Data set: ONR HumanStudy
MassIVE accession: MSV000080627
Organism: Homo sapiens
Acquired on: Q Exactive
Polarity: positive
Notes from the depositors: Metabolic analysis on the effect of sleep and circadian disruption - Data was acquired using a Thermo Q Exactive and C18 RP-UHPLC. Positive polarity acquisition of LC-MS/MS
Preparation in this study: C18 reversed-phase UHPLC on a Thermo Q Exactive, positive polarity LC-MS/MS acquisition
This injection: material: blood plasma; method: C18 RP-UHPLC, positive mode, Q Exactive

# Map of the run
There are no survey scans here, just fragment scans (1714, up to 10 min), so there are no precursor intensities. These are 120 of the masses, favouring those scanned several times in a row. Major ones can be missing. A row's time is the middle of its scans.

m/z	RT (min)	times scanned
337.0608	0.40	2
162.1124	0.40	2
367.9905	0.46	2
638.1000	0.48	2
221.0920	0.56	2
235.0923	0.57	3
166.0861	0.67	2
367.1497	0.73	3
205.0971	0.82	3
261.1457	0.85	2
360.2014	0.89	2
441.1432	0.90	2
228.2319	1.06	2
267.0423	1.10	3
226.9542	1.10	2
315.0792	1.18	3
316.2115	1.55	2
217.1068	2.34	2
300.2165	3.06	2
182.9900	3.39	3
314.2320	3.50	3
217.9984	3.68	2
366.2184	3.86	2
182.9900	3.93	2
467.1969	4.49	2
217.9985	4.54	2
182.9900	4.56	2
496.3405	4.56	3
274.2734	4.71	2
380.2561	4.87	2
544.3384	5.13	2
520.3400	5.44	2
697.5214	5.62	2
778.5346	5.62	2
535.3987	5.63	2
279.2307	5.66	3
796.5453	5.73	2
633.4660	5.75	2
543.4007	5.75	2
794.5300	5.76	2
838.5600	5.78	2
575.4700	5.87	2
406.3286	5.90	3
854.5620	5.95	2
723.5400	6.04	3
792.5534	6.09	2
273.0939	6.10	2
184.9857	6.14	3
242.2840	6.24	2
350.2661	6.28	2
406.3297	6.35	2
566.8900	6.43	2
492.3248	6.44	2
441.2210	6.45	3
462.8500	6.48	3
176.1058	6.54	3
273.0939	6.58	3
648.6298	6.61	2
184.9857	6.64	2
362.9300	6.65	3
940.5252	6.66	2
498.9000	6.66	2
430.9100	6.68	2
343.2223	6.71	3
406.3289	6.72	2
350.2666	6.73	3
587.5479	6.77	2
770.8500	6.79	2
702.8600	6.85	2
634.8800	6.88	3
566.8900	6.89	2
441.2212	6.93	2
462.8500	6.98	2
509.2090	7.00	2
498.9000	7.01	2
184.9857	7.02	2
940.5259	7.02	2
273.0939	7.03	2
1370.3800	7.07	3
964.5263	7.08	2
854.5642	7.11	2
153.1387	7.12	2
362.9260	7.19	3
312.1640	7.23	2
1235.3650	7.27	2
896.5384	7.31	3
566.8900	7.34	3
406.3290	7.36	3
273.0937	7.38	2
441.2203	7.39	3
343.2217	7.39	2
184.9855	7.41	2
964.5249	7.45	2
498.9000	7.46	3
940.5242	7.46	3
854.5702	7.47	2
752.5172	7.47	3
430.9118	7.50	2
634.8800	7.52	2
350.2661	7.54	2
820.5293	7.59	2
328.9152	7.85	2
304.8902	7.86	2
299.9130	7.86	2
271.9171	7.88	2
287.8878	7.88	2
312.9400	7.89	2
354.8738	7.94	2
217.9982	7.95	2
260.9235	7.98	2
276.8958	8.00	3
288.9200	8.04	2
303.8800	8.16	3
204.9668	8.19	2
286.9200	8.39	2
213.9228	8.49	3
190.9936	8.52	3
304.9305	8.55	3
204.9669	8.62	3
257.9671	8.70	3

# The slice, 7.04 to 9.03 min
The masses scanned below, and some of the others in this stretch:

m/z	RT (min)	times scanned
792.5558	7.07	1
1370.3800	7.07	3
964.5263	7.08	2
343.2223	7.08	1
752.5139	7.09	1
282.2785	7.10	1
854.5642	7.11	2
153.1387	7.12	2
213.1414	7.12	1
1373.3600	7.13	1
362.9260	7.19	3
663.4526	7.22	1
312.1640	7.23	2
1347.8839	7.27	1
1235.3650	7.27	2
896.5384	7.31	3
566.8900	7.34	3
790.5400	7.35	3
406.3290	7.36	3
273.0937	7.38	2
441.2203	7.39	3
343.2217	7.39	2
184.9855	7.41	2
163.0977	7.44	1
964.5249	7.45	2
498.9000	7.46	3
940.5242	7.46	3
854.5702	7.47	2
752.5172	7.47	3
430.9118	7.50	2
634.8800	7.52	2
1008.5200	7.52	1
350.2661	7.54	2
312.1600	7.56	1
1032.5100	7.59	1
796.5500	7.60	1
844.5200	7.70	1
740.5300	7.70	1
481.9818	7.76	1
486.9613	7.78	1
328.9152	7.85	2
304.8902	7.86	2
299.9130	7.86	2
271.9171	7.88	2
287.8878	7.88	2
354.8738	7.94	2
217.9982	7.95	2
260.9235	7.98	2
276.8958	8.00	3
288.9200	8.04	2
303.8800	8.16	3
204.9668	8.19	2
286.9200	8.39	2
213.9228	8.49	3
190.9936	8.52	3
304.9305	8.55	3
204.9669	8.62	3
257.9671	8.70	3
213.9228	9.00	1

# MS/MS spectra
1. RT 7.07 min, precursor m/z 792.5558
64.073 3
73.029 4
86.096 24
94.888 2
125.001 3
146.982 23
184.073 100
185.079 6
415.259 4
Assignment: Tentative composition C45H79NO8P+.
Fragment ions:
  73.029 C3H5O2+
  86.096 C5H12N+
  184.073 C5H15NO4P+

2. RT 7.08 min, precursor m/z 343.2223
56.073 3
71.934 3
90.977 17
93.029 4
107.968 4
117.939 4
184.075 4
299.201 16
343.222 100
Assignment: Tentative composition C20H32NaO3+. A better scan would help confirm this.

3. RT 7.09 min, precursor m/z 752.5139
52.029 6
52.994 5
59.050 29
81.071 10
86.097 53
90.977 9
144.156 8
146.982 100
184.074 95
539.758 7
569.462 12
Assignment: Tentative composition C40H76NNaO8P+. (p = 0.89). Likely class: Glycerophospholipids.
Fragment ions:
  59.050 C3H7O+
  81.071 C6H9+
  86.097 C5H12N+
  146.982 C2H5NaO4P+

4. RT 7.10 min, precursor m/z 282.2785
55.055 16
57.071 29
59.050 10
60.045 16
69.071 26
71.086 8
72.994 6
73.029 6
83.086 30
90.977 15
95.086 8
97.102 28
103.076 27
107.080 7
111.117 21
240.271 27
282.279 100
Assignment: Composition C18H36NO+; not identified further. (p = 1.00).
Fragment ions:
  55.055 C4H7+
  57.071 C4H9+
  59.050 C3H7O+
  60.045 C2H6NO+
  69.071 C5H9+
  71.086 C5H11+
  83.086 C6H11+ (loss of C12H25NO)
  95.086 C7H11+ (loss of C11H25NO)
  97.102 C7H13+ (loss of C11H23NO)
  111.117 C8H15+ (loss of C10H21NO)
  282.279 C18H36NO+ (precursor)
Candidates, with the chance of each:
  N-[(E)-hexadec-2-enyl]acetamide, CCCCCCCCCCCCCC=CCNC(C)=O as [M+H]+: 0.44
  N-[(2S,3R)-3-hydroxyhexadecan-2-yl]acetamide, CCCCCCCCCCCCCC(O)C(C)NC(C)=O as [M+H-H2O]+: 0.08
  not listed: 0.48

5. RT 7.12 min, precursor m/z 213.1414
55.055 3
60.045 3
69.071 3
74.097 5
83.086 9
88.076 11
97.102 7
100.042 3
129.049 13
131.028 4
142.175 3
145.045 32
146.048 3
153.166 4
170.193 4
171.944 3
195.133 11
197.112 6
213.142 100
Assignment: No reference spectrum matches. Formula: undetermined. Fragments with one fitting formula: 97.102 C7H13+, 83.086 C6H11+, 74.097 C4H12N+, 69.071 C5H9+, 55.055 C4H7+.

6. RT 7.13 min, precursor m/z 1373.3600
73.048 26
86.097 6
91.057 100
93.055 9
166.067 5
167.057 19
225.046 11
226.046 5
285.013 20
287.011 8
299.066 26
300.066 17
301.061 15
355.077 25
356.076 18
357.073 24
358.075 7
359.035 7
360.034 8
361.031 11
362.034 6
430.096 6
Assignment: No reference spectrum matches. Formula: undetermined. Fragments with one fitting formula: 93.055 C3H9O3+, 86.097 C5H12N+.

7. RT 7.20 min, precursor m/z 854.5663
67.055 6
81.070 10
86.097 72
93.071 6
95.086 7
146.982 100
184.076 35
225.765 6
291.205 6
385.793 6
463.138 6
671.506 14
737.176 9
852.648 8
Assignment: [M+Na]+ of PC 40:7, C48H82NO8P. This ion alone may not settle the call. (p = 0.90).
Fragment ions:
  67.055 C5H7+
  81.070 C6H9+
  86.097 C5H12N+
  93.071 C7H9+
  95.086 C7H11+
  146.982 C2H5NaO4P+
  184.076 C12H10NO+

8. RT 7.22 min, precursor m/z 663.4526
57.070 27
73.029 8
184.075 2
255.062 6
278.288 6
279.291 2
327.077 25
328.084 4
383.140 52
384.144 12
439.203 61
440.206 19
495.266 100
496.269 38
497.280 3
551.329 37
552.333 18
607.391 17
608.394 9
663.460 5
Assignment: [M+H]+ of Tris(2,4-di-tert-butylphenyl)phosphate (C42H63O4P); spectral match. CC(C)(C)c1ccc(OP(=O)(Oc2ccc(C(C)(C)C)cc2C(C)(C)C)Oc2ccc(C(C)(C)C)cc2C(C)(C)C)c(C(C)(C)C)c1 A positional isomer or stereoisomer could give the same spectrum.
Fragment ions:
  327.077 C18H16O4P+
  383.140 C22H24O4P+
  439.203 C26H32O4P+
  495.266 C30H40O4P+ (loss of C12H24)
  551.329 C34H48O4P+ (loss of C8H16)
  607.391 C38H56O4P+ (loss of C4H8)
  663.460 C42H64O4P+ (precursor)

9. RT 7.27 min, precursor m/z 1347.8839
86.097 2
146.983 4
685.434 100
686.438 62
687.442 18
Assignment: Comes out with scan 8, and together they fit one molecule, C42H63O4P, as [M+H]+ there and [2M+Na]+ here. That would make the ion C84H126NaO8P2+.

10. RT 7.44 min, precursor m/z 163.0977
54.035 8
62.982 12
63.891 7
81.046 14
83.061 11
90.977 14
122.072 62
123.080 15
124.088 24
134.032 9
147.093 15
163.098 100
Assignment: Composition C8H11N4+; not identified further. (p = 0.97).
Fragment ions:
  54.035 C3H4N+ (loss of C5H7N3)
  81.046 C4H5N2+ (loss of C4H6N2)
  83.061 C4H7N2+ (loss of C4H4N2)
  122.072 C6H8N3+ (loss of C2H3N)
  124.088 C6H10N3+ (loss of C2HN)
  163.098 C8H11N4+ (precursor)

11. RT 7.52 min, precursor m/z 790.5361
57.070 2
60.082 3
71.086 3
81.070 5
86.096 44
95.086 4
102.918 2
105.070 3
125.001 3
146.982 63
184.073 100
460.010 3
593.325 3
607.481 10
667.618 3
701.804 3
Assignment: Tentative composition C45H77NO8P+.
Fragment ions:
  81.070 C6H9+
  86.096 C5H12N+
  184.073 C5H15NO4P+

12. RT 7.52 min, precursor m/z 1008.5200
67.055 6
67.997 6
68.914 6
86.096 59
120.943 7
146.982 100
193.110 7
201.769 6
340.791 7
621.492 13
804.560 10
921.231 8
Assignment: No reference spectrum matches. Formula: undetermined. Fragments with one fitting formula: 86.096 C5H12N+, 67.055 C5H7+.

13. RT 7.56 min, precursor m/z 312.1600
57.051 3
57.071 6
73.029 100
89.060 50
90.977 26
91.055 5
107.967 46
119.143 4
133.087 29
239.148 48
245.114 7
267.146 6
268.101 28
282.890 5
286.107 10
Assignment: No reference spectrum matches. Formula: undetermined. Fragments with one fitting formula: 91.055 C7H7+, 89.060 C4H9O2+, 73.029 C3H5O2+, 57.071 C4H9+.

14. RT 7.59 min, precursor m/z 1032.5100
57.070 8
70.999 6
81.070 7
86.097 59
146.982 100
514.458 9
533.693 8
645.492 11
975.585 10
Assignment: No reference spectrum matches. Formula: undetermined. Fragments with one fitting formula: 86.097 C5H12N+, 81.070 C6H9+, 57.070 C4H9+.

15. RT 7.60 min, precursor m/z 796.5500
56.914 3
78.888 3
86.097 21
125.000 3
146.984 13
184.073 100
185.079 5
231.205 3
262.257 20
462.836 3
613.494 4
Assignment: C44H79NO9P+; most likely C44H78NO9P as [M+H]+. No structure assigned. (p = 0.76). Likely class: Glycerophospholipids.
Fragment ions:
  86.097 C5H12N+
  146.984 C4H4O4P+
  184.073 C5H15NO4P+

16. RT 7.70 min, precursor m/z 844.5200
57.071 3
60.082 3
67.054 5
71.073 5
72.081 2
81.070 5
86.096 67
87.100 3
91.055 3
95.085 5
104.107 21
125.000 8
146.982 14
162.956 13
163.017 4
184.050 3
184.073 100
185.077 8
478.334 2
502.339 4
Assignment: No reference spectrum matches. Formula: undetermined. Fragments with one fitting formula: 104.107 C5H14NO+, 86.096 C5H12N+, 81.070 C6H9+, 67.054 C5H7+.

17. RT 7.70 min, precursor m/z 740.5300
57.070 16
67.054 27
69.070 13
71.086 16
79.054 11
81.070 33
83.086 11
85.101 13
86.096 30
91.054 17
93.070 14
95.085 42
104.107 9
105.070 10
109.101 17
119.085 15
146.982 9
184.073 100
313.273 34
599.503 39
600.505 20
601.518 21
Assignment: C41H75NO8P+; most likely C41H74NO8P as [M+H]+. No structure assigned. (p = 0.98). Likely class: Glycerophospholipids.
Fragment ions:
  57.070 C4H9+
  67.054 C5H7+
  69.070 C5H9+
  71.086 C5H11+
  79.054 C6H7+
  81.070 C6H9+
  83.086 C6H11+
  85.101 C6H13+
  86.096 C5H12N+
  91.054 C7H7+
  93.070 C7H9+
  95.085 C7H11+
  104.107 C5H14NO+
  105.070 C8H9+
  109.101 C8H13+
  119.085 C9H11+
  184.073 C5H15NO4P+
  313.273 C19H37O3+
  599.503 C39H67O4+ (loss of C2H8NO4P)
  601.518 C39H69O4+ (loss of C2H6NO4P)

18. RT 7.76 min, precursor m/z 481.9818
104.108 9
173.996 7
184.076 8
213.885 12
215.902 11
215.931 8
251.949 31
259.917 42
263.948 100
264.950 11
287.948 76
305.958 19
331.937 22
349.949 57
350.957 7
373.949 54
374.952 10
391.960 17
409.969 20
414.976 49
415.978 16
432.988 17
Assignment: Likely inorganic or metal-containing ion. (p = 0.80)

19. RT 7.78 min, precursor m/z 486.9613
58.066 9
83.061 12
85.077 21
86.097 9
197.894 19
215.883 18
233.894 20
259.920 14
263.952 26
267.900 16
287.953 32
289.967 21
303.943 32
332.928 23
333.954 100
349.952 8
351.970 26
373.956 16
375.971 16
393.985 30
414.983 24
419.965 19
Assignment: Likely inorganic or metal-containing ion. (p = 0.80)

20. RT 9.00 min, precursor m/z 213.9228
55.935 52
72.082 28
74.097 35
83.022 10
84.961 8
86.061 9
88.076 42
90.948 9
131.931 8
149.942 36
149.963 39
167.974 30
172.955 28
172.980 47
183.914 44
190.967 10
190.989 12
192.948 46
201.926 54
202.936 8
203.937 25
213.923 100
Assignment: Likely inorganic or metal-containing ion. (p = 0.80)

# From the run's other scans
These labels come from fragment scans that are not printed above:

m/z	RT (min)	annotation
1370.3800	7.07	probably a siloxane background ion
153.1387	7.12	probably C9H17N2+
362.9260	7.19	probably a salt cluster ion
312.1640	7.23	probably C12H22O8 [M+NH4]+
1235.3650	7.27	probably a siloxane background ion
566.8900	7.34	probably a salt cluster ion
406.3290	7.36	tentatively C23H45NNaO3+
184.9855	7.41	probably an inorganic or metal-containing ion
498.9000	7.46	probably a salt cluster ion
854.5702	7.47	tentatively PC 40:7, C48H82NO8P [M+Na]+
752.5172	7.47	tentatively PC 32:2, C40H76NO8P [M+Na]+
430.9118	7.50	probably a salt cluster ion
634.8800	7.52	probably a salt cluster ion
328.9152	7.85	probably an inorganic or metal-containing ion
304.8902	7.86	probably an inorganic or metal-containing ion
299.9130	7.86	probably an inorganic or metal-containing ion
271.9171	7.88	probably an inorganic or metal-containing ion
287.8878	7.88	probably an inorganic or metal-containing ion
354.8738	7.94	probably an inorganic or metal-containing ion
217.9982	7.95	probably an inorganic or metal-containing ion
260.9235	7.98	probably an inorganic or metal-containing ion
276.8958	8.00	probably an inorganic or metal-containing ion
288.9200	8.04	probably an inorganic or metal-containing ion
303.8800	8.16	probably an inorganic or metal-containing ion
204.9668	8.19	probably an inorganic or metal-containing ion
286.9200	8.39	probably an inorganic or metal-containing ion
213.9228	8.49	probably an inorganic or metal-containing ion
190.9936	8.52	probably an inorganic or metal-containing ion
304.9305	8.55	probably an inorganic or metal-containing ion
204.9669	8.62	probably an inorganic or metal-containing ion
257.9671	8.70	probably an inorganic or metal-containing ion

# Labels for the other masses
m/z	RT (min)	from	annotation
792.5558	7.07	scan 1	tentatively C45H79NO8P+
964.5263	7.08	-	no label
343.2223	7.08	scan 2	tentatively C20H32NaO3+
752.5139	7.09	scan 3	tentatively C40H76NNaO8P+
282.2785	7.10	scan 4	C18H36NO+
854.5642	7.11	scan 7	likely PC 40:7, C48H82NO8P [M+Na]+
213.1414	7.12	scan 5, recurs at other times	no label (perhaps background, or a peak's tail)
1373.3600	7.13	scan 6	no label
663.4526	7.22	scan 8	putatively Tris(2,4-di-tert-butylphenyl)phosphate, C42H63O4P [M+H]+, usually a lab contaminant
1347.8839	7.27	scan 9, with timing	probably [2M+Na]+ of the molecule that gives 663.4526 (putatively Tris(2,4-di-tert-butylphenyl)phosphate), usually a lab contaminant
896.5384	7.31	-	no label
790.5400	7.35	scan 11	tentatively C45H77NO8P+
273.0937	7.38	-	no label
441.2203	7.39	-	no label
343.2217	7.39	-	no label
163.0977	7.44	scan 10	C8H11N4+
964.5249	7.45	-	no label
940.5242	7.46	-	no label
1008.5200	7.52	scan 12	no label
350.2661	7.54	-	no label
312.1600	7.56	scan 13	no label
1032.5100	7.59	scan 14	no label
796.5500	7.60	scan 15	probably C44H78NO9P [M+H]+
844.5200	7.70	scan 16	no label
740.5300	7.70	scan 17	probably C41H74NO8P [M+H]+
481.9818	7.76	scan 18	probably an inorganic or metal-containing ion
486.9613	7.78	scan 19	probably an inorganic or metal-containing ion
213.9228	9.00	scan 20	probably an inorganic or metal-containing ion

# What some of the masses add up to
- At 7.22 min, 2 masses probably come from one molecule, putatively Tris(2,4-di-tert-butylphenyl)phosphate (C42H63O4P), usually a lab contaminant: 663.4526 [M+H]+ and 1347.8839 [2M+Na]+.